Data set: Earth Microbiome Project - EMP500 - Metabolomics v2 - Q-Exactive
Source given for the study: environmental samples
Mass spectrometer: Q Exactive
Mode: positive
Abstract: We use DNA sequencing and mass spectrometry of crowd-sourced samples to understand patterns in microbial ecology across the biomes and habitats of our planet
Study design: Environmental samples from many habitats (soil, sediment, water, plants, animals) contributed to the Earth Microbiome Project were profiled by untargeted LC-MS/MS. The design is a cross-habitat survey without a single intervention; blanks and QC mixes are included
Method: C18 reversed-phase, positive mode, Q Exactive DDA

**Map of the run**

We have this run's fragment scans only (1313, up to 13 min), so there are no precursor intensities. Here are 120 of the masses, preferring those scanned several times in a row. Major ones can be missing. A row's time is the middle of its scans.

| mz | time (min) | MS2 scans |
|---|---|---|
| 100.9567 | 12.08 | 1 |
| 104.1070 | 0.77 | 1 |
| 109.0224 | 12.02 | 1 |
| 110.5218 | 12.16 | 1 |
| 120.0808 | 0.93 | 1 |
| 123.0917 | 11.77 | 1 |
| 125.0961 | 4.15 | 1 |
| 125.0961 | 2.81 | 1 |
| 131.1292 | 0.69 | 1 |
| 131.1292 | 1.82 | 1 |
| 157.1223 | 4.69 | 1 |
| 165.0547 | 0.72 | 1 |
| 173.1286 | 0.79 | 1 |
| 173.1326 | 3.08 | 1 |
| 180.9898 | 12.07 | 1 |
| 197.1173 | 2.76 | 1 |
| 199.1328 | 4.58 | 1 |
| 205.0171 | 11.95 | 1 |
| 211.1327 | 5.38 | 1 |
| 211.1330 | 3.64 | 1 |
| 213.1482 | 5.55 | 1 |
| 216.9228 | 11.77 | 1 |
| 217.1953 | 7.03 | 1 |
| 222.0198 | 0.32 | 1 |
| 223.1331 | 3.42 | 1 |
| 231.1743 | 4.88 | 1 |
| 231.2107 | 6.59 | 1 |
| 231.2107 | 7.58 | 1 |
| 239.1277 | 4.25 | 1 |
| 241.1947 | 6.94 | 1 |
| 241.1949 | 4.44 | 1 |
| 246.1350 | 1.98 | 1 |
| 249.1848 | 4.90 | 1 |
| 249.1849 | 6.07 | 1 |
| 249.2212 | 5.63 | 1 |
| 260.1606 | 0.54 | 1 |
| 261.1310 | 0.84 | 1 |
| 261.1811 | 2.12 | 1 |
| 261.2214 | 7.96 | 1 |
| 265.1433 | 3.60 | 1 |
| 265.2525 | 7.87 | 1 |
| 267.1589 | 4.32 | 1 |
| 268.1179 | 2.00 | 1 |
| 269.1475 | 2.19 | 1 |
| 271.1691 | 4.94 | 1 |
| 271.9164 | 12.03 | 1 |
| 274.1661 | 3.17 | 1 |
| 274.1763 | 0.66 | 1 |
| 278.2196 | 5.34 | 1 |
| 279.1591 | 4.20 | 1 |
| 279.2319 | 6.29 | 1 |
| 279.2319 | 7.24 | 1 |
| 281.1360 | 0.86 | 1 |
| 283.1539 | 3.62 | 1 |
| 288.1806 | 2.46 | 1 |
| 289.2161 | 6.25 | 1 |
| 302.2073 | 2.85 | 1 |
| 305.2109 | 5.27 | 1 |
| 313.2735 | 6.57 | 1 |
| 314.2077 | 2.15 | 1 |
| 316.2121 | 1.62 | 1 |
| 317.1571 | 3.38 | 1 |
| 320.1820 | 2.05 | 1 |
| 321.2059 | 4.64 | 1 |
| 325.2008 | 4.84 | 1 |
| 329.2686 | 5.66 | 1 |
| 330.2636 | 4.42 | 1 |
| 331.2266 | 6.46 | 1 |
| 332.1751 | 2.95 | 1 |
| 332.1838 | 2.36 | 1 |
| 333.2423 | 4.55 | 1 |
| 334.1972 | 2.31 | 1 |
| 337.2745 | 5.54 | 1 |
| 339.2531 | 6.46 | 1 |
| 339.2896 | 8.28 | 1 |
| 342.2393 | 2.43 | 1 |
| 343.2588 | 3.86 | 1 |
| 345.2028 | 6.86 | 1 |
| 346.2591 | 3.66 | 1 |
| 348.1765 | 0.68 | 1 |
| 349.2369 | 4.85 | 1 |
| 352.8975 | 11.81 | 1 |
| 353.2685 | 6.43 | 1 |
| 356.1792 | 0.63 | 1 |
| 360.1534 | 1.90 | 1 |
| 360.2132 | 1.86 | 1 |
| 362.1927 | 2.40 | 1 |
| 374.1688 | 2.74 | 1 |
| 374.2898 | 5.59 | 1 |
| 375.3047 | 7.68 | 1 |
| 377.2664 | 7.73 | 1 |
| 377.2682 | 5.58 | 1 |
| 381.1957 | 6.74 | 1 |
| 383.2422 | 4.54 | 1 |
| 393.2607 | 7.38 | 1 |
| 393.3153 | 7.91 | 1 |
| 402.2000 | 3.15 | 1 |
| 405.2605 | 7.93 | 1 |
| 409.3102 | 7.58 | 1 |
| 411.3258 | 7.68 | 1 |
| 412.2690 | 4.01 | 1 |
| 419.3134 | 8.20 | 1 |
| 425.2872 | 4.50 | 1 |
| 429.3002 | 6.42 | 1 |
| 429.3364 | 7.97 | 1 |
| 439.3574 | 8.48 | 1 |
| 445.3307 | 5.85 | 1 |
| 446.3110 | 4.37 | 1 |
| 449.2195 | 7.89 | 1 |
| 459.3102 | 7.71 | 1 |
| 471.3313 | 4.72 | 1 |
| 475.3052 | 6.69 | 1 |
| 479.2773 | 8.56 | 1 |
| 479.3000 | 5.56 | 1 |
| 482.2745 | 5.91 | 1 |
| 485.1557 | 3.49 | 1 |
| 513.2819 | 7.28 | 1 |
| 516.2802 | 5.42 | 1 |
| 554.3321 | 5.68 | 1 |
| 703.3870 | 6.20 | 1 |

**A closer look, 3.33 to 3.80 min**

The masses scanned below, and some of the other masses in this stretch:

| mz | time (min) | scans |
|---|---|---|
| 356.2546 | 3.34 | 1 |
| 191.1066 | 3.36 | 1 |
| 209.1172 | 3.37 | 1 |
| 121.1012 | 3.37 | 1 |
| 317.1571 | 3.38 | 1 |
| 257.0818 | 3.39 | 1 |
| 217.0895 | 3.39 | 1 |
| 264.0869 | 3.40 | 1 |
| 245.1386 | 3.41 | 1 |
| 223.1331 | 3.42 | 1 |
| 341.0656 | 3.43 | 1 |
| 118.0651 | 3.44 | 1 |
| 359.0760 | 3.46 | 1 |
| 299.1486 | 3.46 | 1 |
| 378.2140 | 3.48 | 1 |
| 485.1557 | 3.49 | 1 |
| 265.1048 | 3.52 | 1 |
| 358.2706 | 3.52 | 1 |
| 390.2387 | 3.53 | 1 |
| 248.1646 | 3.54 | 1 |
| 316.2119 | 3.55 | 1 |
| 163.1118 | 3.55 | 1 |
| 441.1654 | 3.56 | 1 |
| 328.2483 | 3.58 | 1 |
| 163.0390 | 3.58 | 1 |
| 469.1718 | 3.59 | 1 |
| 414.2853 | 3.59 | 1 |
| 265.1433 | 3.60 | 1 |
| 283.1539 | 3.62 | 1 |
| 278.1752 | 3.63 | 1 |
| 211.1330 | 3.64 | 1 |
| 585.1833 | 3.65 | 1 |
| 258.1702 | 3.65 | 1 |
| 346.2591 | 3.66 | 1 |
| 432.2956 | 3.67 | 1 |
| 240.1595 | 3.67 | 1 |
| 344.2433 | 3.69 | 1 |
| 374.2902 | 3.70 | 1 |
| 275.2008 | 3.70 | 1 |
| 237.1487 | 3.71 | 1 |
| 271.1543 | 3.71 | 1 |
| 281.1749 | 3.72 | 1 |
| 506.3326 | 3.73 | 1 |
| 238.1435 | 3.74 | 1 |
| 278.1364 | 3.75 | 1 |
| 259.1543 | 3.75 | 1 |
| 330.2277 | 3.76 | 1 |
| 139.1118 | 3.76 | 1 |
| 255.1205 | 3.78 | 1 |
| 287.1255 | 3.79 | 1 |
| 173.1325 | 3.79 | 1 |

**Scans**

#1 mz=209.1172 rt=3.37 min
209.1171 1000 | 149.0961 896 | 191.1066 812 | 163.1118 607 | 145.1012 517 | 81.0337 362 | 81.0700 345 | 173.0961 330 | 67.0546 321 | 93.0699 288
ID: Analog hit: FA 18:2;O3 | [M+H-2H2O]+ | delta -84.0939 | -C6H12. Ion formula C12H17O3+. Treat the relationship as a lead only.
Peak formulas, by exact mass: 209.1171 C12H17O3+ (precursor) | 191.1066 C12H15O2+ (loss of H2O) | 173.0961 C12H13O+ (loss of 2 H2O) | 163.1118 C11H15O+ (loss of CH2O2) | 149.0961 C10H13O+ (loss of C2H4O2) | 145.1012 C11H13+ (loss of CH2O2 + H2O) | 93.0699 C7H9+ (loss of C5H8O3) | 81.0700 C6H9+ (loss of C6H8O3) | 67.0546 C5H7+ (loss of C7H10O3)

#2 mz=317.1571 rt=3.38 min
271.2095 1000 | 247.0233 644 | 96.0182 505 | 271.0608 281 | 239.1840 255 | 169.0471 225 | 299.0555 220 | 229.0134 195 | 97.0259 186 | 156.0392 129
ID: No confident match or formula.

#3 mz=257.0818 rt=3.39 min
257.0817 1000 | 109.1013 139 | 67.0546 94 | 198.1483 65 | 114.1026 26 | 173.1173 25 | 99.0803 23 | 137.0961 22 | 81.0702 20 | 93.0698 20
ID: Small ions: 114.1026 C5H12N3+, 99.0803 C6H11O+, 93.0698 C7H9+, 67.0546 C5H7+.

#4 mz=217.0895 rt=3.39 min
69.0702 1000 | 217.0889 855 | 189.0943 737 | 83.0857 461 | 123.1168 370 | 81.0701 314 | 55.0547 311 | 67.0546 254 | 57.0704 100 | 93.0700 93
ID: Tentative formulas, best first: C10H17O3S+ 0.88. Assuming C10H17O3S+: fragment formulas: 189.0943 C9H17O2S+, 123.1168 C9H15+, 93.0700 C7H9+, 83.0857 C6H11+, 81.0701 C6H9+, 69.0702 C5H9+, 67.0546 C5H7+, 57.0704 C4H9+, 55.0547 C4H7+. Precursor loses CO to 189.0943.

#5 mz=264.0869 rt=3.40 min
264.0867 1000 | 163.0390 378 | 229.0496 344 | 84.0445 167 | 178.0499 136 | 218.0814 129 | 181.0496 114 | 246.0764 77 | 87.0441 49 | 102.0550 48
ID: Composition C13H14NO5+; not identified further. Estimated probability 0.99.
Peak formulas, by exact mass: 264.0867 C13H14NO5+ (precursor) | 246.0764 C13H12NO4+ (loss of H2O) | 229.0496 C13H9O4+ (loss of H2O + NH3) | 218.0814 C12H12NO3+ (loss of CH2O2) | 181.0496 C9H9O4+ (loss of C4H5NO) | 178.0499 C9H8NO3+ (loss of C4H6O2) | 163.0390 C9H7O3+ (loss of C4H7NO2) | 102.0550 C4H8NO2+ (loss of C9H6O3) | 87.0441 C4H7O2+ (loss of C9H7NO3) | 84.0445 C4H6NO+ (loss of C9H8O4)

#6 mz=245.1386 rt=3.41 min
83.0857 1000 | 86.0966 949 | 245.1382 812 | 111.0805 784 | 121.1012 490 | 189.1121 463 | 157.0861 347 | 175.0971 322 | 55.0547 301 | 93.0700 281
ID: Precursor loses C6H10O5 to 83.0857. Small ions: 157.0861 C8H13O3+, 111.0805 C7H11O+, 93.0700 C7H9+, 86.0966 C5H12N+, 83.0857 C6H11+.

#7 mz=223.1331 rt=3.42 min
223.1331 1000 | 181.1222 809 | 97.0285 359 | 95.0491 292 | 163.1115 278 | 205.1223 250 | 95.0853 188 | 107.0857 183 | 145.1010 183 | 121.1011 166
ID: Composition C13H19O3+; not identified further. This scan alone may not settle the call. Estimated probability 0.97.
Peak formulas, by exact mass: 223.1331 C13H19O3+ (precursor) | 205.1223 C13H17O2+ (loss of H2O) | 181.1222 C11H17O2+ (loss of C2H2O) | 163.1115 C11H15O+ (loss of C2H4O2) | 145.1010 C11H13+ (loss of C2H6O3) | 107.0857 C8H11+ (loss of C5H8O3) | 97.0285 C5H5O2+ (loss of C8H14O) | 95.0853 C7H11+ (loss of C6H8O3) | 95.0491 C6H7O+ (loss of C7H12O2)

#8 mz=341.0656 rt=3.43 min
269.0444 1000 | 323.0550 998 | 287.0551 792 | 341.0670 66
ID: Composition C18H13O7+; not identified further. Estimated probability 1.00.
Peak formulas, by exact mass: 341.0670 C18H13O7+ (precursor) | 323.0550 C18H11O6+ (loss of H2O) | 287.0551 C15H11O6+ (loss of C3H2O) | 269.0444 C15H9O5+ (loss of C3H4O2)

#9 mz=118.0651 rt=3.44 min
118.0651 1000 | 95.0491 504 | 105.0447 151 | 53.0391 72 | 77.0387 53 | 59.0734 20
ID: Best ion formula, uncertain: C8H8N+.

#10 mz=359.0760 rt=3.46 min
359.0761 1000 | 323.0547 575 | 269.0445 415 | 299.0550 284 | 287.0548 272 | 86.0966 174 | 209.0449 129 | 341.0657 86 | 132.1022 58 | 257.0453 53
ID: Precursor loses H2O to 341.0657, 2 H2O to 323.0547, C2H4O2 to 299.0550. Small ions: 132.1022 C6H14NO2+, 86.0966 C5H12N+.

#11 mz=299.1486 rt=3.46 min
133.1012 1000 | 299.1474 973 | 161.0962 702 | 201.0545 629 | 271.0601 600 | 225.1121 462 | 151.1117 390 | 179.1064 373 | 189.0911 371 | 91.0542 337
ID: Likely formula C15H22O6 ([M+H]+, ion C15H23O6+). This scan alone may not settle the call. Estimated probability 0.75.
Peak formulas, by exact mass: 299.1474 C15H23O6+ (precursor) | 225.1121 C12H17O4+ (loss of C3H6O2) | 201.0545 C12H9O3+ | 189.0911 C12H13O2+ | 179.1064 C11H15O2+ (loss of C4H8O4) | 161.0962 C11H13O+ (loss of C4H10O5) | 151.1117 C10H15O+ (loss of C5H8O5) | 91.0542 C7H7+

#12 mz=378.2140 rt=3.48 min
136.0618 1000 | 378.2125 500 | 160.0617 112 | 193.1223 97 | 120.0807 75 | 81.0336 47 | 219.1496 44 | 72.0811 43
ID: Best ion formula, uncertain: C18H28N5O4+. Estimated probability 0.70.
Candidates for C18H27N5O4 [M+H]+, with the chance of each: 0.13 COC(=O)CCCCCCCC1OC(n2cnc3c(N)ncnc32)CC1O (in silico) | 0.87 something else
Peak formulas, by exact mass: 378.2125 C18H28N5O4+ (precursor) | 219.1496 C13H19N2O+ (loss of C5H9N3O3) | 193.1223 C12H17O2+ (loss of C6H11N5O2) | 160.0617 C7H6N5+ | 136.0618 C5H6N5+ | 120.0807 C8H10N+ | 81.0336 C5H5O+ | 72.0811 C4H10N+

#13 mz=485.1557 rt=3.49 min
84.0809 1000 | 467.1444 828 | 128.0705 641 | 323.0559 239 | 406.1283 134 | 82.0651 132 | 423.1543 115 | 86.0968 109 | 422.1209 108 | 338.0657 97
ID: Tentative formulas, best first: C21H25F3N4O4P+ 0.14. Precursor loses H2O to 467.1444. Small ions: 128.0705 C6H10NO2+, 86.0968 C5H12N+, 84.0809 C5H10N+, 82.0651 C5H8N+.

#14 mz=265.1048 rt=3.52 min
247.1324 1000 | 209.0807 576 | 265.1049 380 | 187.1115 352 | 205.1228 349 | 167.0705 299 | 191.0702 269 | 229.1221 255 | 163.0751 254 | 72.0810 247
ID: Small ions: 167.0705 C9H11O3+, 72.0810 C4H10N+.

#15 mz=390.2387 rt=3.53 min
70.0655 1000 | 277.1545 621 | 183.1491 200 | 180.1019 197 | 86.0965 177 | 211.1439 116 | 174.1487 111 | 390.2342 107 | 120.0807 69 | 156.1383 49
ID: Likely formula C21H31N3O4 ([M+H]+, ion C21H32N3O4+). Estimated probability 0.99.
Candidates for C21H31N3O4 [M+H]+, with the chance of each: 0.20 COC(=O)C(Cc1ccccc1)NC(=O)C1CCCN1C(=O)C(N)CC(C)C (in silico) | 0.80 something else
Peak formulas, by exact mass: 390.2342 C21H32N3O4+ (precursor) | 277.1545 C15H21N2O3+ (loss of C6H11NO) | 211.1439 C11H19N2O2+ (loss of C10H13NO2) | 183.1491 C10H19N2O+ | 180.1019 C10H14NO2+ | 174.1487 C9H20NO2+ | 156.1383 C9H18NO+ | 120.0807 C8H10N+ | 86.0965 C5H12N+ | 70.0655 C4H8N+

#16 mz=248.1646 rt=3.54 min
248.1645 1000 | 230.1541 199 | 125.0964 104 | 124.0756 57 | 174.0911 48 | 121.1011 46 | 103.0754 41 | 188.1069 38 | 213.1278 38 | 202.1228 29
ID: Likely formula C15H21NO2 ([M+H]+, ion C15H22NO2+). Estimated probability 0.81.
Peak formulas, by exact mass: 248.1645 C15H22NO2+ (precursor) | 230.1541 C15H20NO+ (loss of H2O) | 213.1278 C15H17O+ (loss of H2O + NH3) | 202.1228 C13H16NO+ (loss of C2H6O) | 188.1069 C12H14NO+ (loss of C3H8O) | 174.0911 C11H12NO+ (loss of C4H10O) | 125.0964 C8H13O+ (loss of C7H9NO) | 124.0756 C7H10NO+ (loss of C8H12O) | 103.0754 C5H11O2+ (loss of C10H11N)

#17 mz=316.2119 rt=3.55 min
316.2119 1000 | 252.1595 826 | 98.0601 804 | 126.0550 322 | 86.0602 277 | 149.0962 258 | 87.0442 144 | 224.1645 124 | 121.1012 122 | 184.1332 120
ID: Likely formula C16H29NO5 ([M+H]+, ion C16H30NO5+). Estimated probability 0.93.
Candidates for C16H29NO5 [M+H]+, with the chance of each: 0.07 O=C(O)CCCCCCCCCCC(=O)NCCCC(=O)O (in silico) | 0.04 CCOC(=O)CCCCCCCCC(=O)NCCCC(=O)O (in silico) | 0.89 something else
Peak formulas, by exact mass: 316.2119 C16H30NO5+ (precursor) | 252.1595 C14H22NO3+ | 224.1645 C13H22NO2+ (loss of C3H8O3) | 184.1332 C10H18NO2+ (loss of C6H12O3) | 149.0962 C10H13O+ | 126.0550 C6H8NO2+ (loss of C10H22O3) | 98.0601 C5H8NO+ | 87.0442 C4H7O2+ | 86.0602 C4H8NO+

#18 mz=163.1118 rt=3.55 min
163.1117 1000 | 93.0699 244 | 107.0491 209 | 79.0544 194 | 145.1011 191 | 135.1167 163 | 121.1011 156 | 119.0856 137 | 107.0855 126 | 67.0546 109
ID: Composition C11H15O+; not identified further. Estimated probability 0.99.
Peak formulas, by exact mass: 163.1117 C11H15O+ (precursor) | 145.1011 C11H13+ (loss of H2O) | 119.0856 C9H11+ (loss of C2H4O) | 107.0855 C8H11+ (loss of C3H4O) | 107.0491 C7H7O+ (loss of C4H8) | 93.0699 C7H9+ (loss of C4H6O) | 79.0544 C6H7+ (loss of C5H8O) | 67.0546 C5H7+ (loss of C6H8O)

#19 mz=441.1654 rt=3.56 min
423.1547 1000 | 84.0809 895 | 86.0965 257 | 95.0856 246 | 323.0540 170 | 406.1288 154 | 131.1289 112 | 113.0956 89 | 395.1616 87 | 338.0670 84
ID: Likely formula C23H24N2O7 ([M+H]+, ion C23H25N2O7+). Estimated probability 0.77.
Peak formulas, by exact mass: 423.1547 C23H23N2O6+ (loss of H2O) | 406.1288 C23H20NO6+ (loss of H2O + NH3) | 323.0540 C18H11O6+ (loss of C5H14N2O) | 113.0956 C7H13O+ | 95.0856 C7H11+ | 86.0965 C5H12N+ | 84.0809 C5H10N+

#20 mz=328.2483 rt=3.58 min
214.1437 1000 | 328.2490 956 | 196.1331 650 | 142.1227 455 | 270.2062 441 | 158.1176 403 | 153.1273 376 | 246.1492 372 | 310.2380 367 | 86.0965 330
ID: Composition C18H34NO4+; not identified further. Estimated probability 0.99.
Peak formulas, by exact mass: 328.2490 C18H34NO4+ (precursor) | 310.2380 C18H32NO3+ (loss of H2O) | 270.2062 C15H28NO3+ (loss of C3H6O) | 214.1437 C11H20NO3+ (loss of C7H14O) | 196.1331 C11H18NO2+ (loss of C7H16O2) | 158.1176 C8H16NO2+ (loss of C10H18O2) | 153.1273 C10H17O+ (loss of C8H17NO3) | 142.1227 C8H16NO+ (loss of C10H18O3) | 86.0965 C5H12N+

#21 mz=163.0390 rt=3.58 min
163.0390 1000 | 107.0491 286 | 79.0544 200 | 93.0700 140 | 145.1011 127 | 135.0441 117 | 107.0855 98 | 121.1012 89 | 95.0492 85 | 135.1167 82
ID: Composition C9H7O3+; not identified further.

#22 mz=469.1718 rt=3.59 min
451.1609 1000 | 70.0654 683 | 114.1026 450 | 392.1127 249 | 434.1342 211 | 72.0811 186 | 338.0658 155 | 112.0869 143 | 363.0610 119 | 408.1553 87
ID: Tentative formulas, best first: C23H25N4O7+ 0.70. The first would be C23H24N4O7 as [M+H]+. Assuming C23H25N4O7+: peaks explained: 451.1609 C23H23N4O6+, 434.1342 C23H20N3O6+, 408.1553 C22H22N3O5+, 392.1127 C22H18NO6+, 338.0658 C18H12NO6+, 114.1026 C5H12N3+, 112.0869 C5H10N3+, 72.0811 C4H10N+, 70.0654 C4H8N+. Precursor loses H2O to 451.1609, H2O + NH3 to 434.1342.

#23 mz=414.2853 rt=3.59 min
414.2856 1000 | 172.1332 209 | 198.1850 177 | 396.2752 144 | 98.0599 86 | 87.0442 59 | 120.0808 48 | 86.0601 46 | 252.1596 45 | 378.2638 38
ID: Best ion formula, uncertain: C22H40NO6+. Estimated probability 0.79.
Peak formulas, by exact mass: 414.2856 C22H40NO6+ (precursor) | 396.2752 C22H38NO5+ (loss of H2O) | 378.2638 C22H36NO4+ (loss of 2 H2O) | 252.1596 C14H22NO3+ (loss of C8H18O3) | 198.1850 C12H24NO+ | 172.1332 C9H18NO2+ | 120.0808 C8H10N+ | 98.0599 C5H8NO+ | 87.0442 C4H7O2+ | 86.0601 C4H8NO+

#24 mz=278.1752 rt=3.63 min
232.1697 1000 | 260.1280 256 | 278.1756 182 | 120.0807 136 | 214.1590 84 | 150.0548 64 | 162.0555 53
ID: Likely formula C16H23NO3 ([M+H]+, ion C16H24NO3+). Estimated probability 0.94. Likely class: Carboxylic acids and derivatives.
Candidates for C16H23NO3 [M+H]+, with the chance of each: 0.18 CCCCCC(=O)CNC(Cc1ccccc1)C(=O)O (in silico) | 0.82 something else
Peak formulas, by exact mass: 278.1756 C16H24NO3+ (precursor) | 232.1697 C15H22NO+ (loss of CH2O2) | 214.1590 C15H20N+ (loss of CH2O2 + H2O) | 162.0555 C9H8NO2+ (loss of C7H16O) | 150.0548 C8H8NO2+ (loss of C8H16O) | 120.0807 C8H10N+ (loss of C8H14O3)

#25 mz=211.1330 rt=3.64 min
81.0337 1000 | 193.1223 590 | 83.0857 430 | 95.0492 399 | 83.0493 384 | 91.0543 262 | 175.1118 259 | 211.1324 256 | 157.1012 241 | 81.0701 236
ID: Composition C12H19O3+; not identified further. Estimated probability 1.00.
Peak formulas, by exact mass: 211.1324 C12H19O3+ (precursor) | 193.1223 C12H17O2+ (loss of H2O) | 175.1118 C12H15O+ (loss of 2 H2O) | 157.1012 C12H13+ (loss of 3 H2O) | 95.0492 C6H7O+ (loss of C6H12O2) | 91.0543 C7H7+ (loss of C5H12O3) | 83.0857 C6H11+ (loss of C6H8O3) | 83.0493 C5H7O+ (loss of C7H12O2) | 81.0701 C6H9+ (loss of C6H10O3) | 81.0337 C5H5O+ (loss of C7H14O2)

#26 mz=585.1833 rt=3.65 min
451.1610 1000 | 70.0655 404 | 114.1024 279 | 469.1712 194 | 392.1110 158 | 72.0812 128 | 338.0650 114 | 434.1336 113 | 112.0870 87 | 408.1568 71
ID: Small ions: 114.1024 C5H12N3+, 112.0870 C5H10N3+, 72.0812 C4H10N+, 70.0655 C4H8N+.

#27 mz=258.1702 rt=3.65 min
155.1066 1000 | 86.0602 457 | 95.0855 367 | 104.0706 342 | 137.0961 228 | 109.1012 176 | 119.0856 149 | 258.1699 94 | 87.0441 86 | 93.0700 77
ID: Likely formula C13H23NO4 ([M+H]+, ion C13H24NO4+). Estimated probability 0.88.
Peak formulas, by exact mass: 258.1699 C13H24NO4+ (precursor) | 155.1066 C9H15O2+ (loss of C4H9NO2) | 137.0961 C9H13O+ (loss of C4H11NO3) | 119.0856 C9H11+ | 109.1012 C8H13+ (loss of C5H11NO4) | 104.0706 C4H10NO2+ (loss of C9H14O2) | 95.0855 C7H11+ (loss of C6H13NO4) | 93.0700 C7H9+ (loss of C6H15NO4) | 87.0441 C4H7O2+ (loss of C9H17NO2) | 86.0602 C4H8NO+ (loss of C9H16O3)

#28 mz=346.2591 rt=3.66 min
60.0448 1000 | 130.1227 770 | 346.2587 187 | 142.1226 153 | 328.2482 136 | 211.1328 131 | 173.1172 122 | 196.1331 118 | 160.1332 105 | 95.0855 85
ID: Likely formula C18H35NO5 ([M+H]+, ion C18H36NO5+). This scan alone may not settle the call. Estimated probability 0.87.
Candidates for C18H35NO5 [M+H]+, with the chance of each: 0.07 Broussonetine D, O=C(CCCCO)CCCCCCCCC1NC(CO)C(O)C1O | 0.06 Broussonetine C, O=C(CCCO)CCCCCCCCCC1NC(CO)C(O)C1O | 0.87 something else
Peak formulas, by exact mass: 346.2587 C18H36NO5+ (precursor) | 328.2482 C18H34NO4+ (loss of H2O) | 173.1172 C9H17O3+ (loss of C9H19NO2) | 160.1332 C8H18NO2+ (loss of C10H18O3) | 142.1226 C8H16NO+ | 130.1227 C7H16NO+ | 95.0855 C7H11+ | 60.0448 C2H6NO+

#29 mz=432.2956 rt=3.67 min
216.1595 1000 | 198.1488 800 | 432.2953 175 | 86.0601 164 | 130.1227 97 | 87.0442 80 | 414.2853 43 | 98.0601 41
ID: Best ion formula, uncertain: C22H42NO7+. Estimated probability 0.90.
Peak formulas, by exact mass: 432.2953 C22H42NO7+ (precursor) | 414.2853 C22H40NO6+ (loss of H2O) | 216.1595 C11H22NO3+ | 198.1488 C11H20NO2+ | 130.1227 C7H16NO+ | 98.0601 C5H8NO+ | 87.0442 C4H7O2+ | 86.0601 C4H8NO+

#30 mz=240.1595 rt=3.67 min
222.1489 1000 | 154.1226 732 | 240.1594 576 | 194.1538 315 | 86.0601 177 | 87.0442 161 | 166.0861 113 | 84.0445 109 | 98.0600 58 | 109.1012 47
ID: Comes out with scan 27, and together they fit one molecule, C13H23NO4, as [M+H]+ there and [M+H-H2O]+ here. The ion is then C13H22NO3+.
Peak formulas, by exact mass: 240.1594 C13H22NO3+ (precursor) | 222.1489 C13H20NO2+ (loss of H2O) | 194.1538 C12H20NO+ (loss of CH2O2) | 166.0861 C9H12NO2+ (loss of C4H10O) | 154.1226 C9H16NO+ (loss of C4H6O2) | 109.1012 C8H13+ (loss of C5H9NO3) | 98.0600 C5H8NO+ (loss of C8H14O2) | 87.0442 C4H7O2+ (loss of C9H15NO) | 86.0601 C4H8NO+ (loss of C9H14O2) | 84.0445 C4H6NO+ (loss of C9H16O2)

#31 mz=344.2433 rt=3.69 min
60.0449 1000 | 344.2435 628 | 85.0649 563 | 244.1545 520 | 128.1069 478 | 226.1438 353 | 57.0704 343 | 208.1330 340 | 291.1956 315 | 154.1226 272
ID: Best ion formula, uncertain: C18H34NO5+. Estimated probability 0.78.
Peak formulas, by exact mass: 344.2435 C18H34NO5+ (precursor) | 291.1956 C18H27O3+ (loss of 2 H2O + NH3) | 244.1545 C12H22NO4+ (loss of C6H12O) | 226.1438 C12H20NO3+ (loss of C6H14O2) | 154.1226 C9H16NO+ (loss of C9H18O4) | 128.1069 C7H14NO+ | 85.0649 C5H9O+ | 60.0449 C2H6NO+ | 57.0704 C4H9+

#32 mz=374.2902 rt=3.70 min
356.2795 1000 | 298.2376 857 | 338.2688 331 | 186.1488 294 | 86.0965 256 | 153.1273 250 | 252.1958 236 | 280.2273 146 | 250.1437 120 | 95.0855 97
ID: Best ion formula, uncertain: C20H40NO5+. Estimated probability 0.76.
Peak formulas, by exact mass: 356.2795 C20H38NO4+ (loss of H2O) | 338.2688 C20H36NO3+ (loss of 2 H2O) | 298.2376 C17H32NO3+ (loss of C3H8O2) | 280.2273 C17H30NO2+ | 186.1488 C10H20NO2+ (loss of C10H20O3) | 153.1273 C10H17O+ | 95.0855 C7H11+ | 86.0965 C5H12N+

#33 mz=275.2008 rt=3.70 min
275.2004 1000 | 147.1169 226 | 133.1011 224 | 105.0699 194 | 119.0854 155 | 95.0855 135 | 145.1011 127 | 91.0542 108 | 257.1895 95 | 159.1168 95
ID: Composition C18H27O2+; not identified further. Estimated probability 1.00. Likely class: Fatty Acyls.
Peak formulas, by exact mass: 275.2004 C18H27O2+ (precursor) | 257.1895 C18H25O+ (loss of H2O) | 159.1168 C12H15+ (loss of C6H12O2) | 145.1011 C11H13+ (loss of C7H14O2) | 119.0854 C9H11+ (loss of C9H16O2) | 105.0699 C8H9+ (loss of C10H18O2) | 95.0855 C7H11+ (loss of C11H16O2) | 91.0542 C7H7+ (loss of C11H20O2)

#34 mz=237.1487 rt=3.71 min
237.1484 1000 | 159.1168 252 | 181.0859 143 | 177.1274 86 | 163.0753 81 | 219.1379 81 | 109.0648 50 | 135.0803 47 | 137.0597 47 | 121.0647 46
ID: Likely formula C14H20O3 ([M+H]+, ion C14H21O3+). Estimated probability 0.90.
Peak formulas, by exact mass: 237.1484 C14H21O3+ (precursor) | 219.1379 C14H19O2+ (loss of H2O) | 181.0859 C10H13O3+ (loss of C4H8) | 177.1274 C12H17O+ (loss of C2H4O2) | 163.0753 C10H11O2+ (loss of C4H10O) | 159.1168 C12H15+ (loss of C2H6O3) | 137.0597 C8H9O2+ (loss of C6H12O) | 135.0803 C9H11O+ (loss of C5H10O2) | 121.0647 C8H9O+ (loss of C6H12O2) | 109.0648 C7H9O+ (loss of C7H12O2)

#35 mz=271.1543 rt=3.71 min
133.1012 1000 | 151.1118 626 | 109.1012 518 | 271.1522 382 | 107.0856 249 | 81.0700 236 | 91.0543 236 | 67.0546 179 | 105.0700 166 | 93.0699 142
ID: Composition C14H23O5+; not identified further. Estimated probability 0.99.
Peak formulas, by exact mass: 271.1522 C14H23O5+ (precursor) | 151.1118 C10H15O+ (loss of C4H8O4) | 109.1012 C8H13+ (loss of C6H10O5) | 107.0856 C8H11+ (loss of C6H12O5) | 105.0700 C8H9+ (loss of C6H14O5) | 93.0699 C7H9+ (loss of C7H14O5) | 91.0543 C7H7+ (loss of C7H16O5) | 81.0700 C6H9+ (loss of C8H14O5) | 67.0546 C5H7+

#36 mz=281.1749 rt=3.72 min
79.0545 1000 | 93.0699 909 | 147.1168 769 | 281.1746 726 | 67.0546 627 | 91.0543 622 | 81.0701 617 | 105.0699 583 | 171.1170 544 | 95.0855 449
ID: Composition C16H25O4+; not identified further. Estimated probability 1.00.
Peak formulas, by exact mass: 281.1746 C16H25O4+ (precursor) | 171.1170 C13H15+ | 105.0699 C8H9+ (loss of C8H16O4) | 95.0855 C7H11+ (loss of C9H14O4) | 93.0699 C7H9+ (loss of C9H16O4) | 91.0543 C7H7+ (loss of C9H18O4) | 81.0701 C6H9+ | 79.0545 C6H7+ | 67.0546 C5H7+

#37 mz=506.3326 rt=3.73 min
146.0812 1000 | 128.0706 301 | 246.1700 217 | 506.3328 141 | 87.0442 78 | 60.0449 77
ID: Best ion formula, uncertain: C25H48NO9+. Estimated probability 0.66.
Peak formulas, by exact mass: 506.3328 C25H48NO9+ (precursor) | 246.1700 C12H24NO4+ | 146.0812 C6H12NO3+ | 128.0706 C6H10NO2+ | 87.0442 C4H7O2+ | 60.0449 C2H6NO+

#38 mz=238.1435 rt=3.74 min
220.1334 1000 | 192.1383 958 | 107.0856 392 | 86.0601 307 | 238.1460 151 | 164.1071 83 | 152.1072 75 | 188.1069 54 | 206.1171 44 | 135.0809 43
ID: Likely formula C13H19NO3 ([M+H]+, ion C13H20NO3+). Estimated probability 0.96.
Peak formulas, by exact mass: 238.1460 C13H20NO3+ (precursor) | 220.1334 C13H18NO2+ (loss of H2O) | 206.1171 C12H16NO2+ (loss of CH4O) | 192.1383 C12H18NO+ (loss of CH2O2) | 188.1069 C12H14NO+ | 164.1071 C10H14NO+ (loss of C3H6O2) | 152.1072 C9H14NO+ (loss of C4H6O2) | 135.0809 C9H11O+ (loss of C4H9NO2) | 107.0856 C8H11+ (loss of C5H9NO3) | 86.0601 C4H8NO+ (loss of C9H12O2)

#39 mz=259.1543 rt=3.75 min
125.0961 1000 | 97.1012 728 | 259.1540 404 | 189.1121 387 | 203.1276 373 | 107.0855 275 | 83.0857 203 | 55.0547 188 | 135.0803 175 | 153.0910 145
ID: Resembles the [M+H]+ spectrum of Diethyl 2-methyl-3-oxosuccinate (CCOC(=O)C(=O)C(C)C(=O)OCC, m/z 203.0914); the precursor differs by +C4H8. That gives C13H22O5 ([M+H]+). The formula is firmer than the structure.
Peak formulas, by exact mass: 259.1540 C13H23O5+ (precursor) | 203.1276 C10H19O4+ (loss of C3H4O) | 153.0910 C9H13O2+ (loss of C4H10O3) | 135.0803 C9H11O+ | 125.0961 C8H13O+ (loss of C5H10O4) | 107.0855 C8H11+ (loss of C5H12O5) | 97.1012 C7H13+ (loss of C6H10O5) | 83.0857 C6H11+ (loss of C7H12O5) | 55.0547 C4H7+

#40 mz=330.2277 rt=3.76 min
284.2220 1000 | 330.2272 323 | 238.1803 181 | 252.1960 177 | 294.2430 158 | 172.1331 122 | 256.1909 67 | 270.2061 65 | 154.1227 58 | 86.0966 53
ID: Likely formula C17H31NO5 ([M+H]+, ion C17H32NO5+). Estimated probability 0.91.
Peak formulas, by exact mass: 330.2272 C17H32NO5+ (precursor) | 284.2220 C16H30NO3+ (loss of CH2O2) | 270.2061 C15H28NO3+ (loss of C2H4O2) | 256.1909 C14H26NO3+ (loss of C3H6O2) | 252.1960 C15H26NO2+ (loss of C2H6O3) | 238.1803 C14H24NO2+ (loss of C3H8O3) | 172.1331 C9H18NO2+ (loss of C8H14O3) | 154.1227 C9H16NO+ (loss of C8H16O4) | 86.0966 C5H12N+

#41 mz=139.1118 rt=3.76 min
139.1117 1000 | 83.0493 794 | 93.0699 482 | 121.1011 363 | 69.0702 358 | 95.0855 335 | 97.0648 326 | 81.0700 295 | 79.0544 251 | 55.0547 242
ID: Composition C9H15O+; not identified further. Estimated probability 1.00.
Candidates for C9H14O [M+H]+, with the chance of each: 0.17 2,4-Nonadienal, CCCCC=CC=CC=O | 0.10 Isophorone, CC1=CC(=O)CC(C)(C)C1 | 0.04 CC(C)C1C=CC(=O)CC1 | 0.69 something else
Peak formulas, by exact mass: 139.1117 C9H15O+ (precursor) | 97.0648 C6H9O+ (loss of C3H6) | 95.0855 C7H11+ (loss of C2H4O) | 93.0699 C7H9+ (loss of C2H6O) | 83.0493 C5H7O+ (loss of C4H8) | 81.0700 C6H9+ (loss of C3H6O) | 79.0544 C6H7+ (loss of C3H8O) | 69.0702 C5H9+ (loss of C4H6O) | 55.0547 C4H7+ (loss of C5H8O)

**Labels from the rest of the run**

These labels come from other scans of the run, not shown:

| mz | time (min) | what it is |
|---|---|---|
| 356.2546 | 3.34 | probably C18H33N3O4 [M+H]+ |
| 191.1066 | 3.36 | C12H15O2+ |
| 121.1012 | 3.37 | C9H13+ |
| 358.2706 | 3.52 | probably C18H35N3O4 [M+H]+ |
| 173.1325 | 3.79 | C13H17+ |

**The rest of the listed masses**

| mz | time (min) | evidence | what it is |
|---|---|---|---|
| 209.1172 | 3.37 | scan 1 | C12H17O3+ |
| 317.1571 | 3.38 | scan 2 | not assigned |
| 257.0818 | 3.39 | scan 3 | not assigned |
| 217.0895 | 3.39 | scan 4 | not assigned |
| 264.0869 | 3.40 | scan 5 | C13H14NO5+ |
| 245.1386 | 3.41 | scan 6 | not assigned |
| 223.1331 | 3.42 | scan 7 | probably C13H19O3+ |
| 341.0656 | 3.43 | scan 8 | C18H13O7+ |
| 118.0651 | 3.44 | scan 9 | tentatively C8H8N+ |
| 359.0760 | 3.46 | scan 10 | not assigned |
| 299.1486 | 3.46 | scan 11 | probably C15H22O6 [M+H]+ |
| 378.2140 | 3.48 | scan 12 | tentatively C18H28N5O4+ |
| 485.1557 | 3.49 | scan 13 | not assigned |
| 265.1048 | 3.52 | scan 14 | not assigned |
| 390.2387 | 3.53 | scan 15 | probably C21H31N3O4 [M+H]+ |
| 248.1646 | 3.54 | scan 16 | probably C15H21NO2 [M+H]+ |
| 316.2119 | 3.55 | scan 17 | probably C16H29NO5 [M+H]+ |
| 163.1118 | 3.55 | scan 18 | C11H15O+ |
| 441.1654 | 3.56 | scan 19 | probably C23H24N2O7 [M+H]+ |
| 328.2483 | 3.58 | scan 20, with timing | probably [M+H-H2O]+ of the molecule that gives 346.2591 (C18H35NO5) |
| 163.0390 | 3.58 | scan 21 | probably C9H7O3+ |
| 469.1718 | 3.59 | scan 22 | not assigned |
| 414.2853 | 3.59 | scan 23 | tentatively C22H40NO6+ |
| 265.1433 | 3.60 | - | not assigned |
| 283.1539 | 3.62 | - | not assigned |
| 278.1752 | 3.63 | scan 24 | probably C16H23NO3 [M+H]+ |
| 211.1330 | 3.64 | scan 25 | C12H19O3+ |
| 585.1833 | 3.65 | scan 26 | not assigned |
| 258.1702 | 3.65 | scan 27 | probably C13H23NO4 [M+H]+ |
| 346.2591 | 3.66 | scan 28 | probably C18H35NO5 [M+H]+ |
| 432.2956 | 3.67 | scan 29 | tentatively C22H42NO7+ |
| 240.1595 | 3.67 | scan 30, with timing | probably [M+H-H2O]+ of the molecule that gives 258.1702 (C13H23NO4) |
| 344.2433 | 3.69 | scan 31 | tentatively C18H34NO5+ |
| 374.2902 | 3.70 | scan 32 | tentatively C20H40NO5+ |
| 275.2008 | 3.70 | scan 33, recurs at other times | C18H27O2+ (perhaps background, or a peak's tail) |
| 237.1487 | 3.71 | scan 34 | probably C14H20O3 [M+H]+ |
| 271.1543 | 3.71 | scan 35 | C14H23O5+ |
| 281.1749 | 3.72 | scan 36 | C16H25O4+ |
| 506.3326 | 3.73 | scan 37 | tentatively C25H48NO9+ |
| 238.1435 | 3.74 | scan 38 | probably C13H19NO3 [M+H]+ |
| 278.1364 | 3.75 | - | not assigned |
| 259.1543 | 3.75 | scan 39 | probably C13H22O5 [M+H]+ |
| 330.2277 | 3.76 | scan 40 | probably C17H31NO5 [M+H]+ |
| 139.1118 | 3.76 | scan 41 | C9H15O+ |
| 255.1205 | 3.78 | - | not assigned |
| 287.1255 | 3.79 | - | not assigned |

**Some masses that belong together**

- At 3.65 min, 2 masses probably come from one molecule, C13H23NO4: 258.1702 [M+H]+ and 240.1595 [M+H-H2O]+.
- At 3.66 min, 2 masses probably come from one molecule, C18H35NO5: 346.2591 [M+H]+ and 328.2483 [M+H-H2O]+.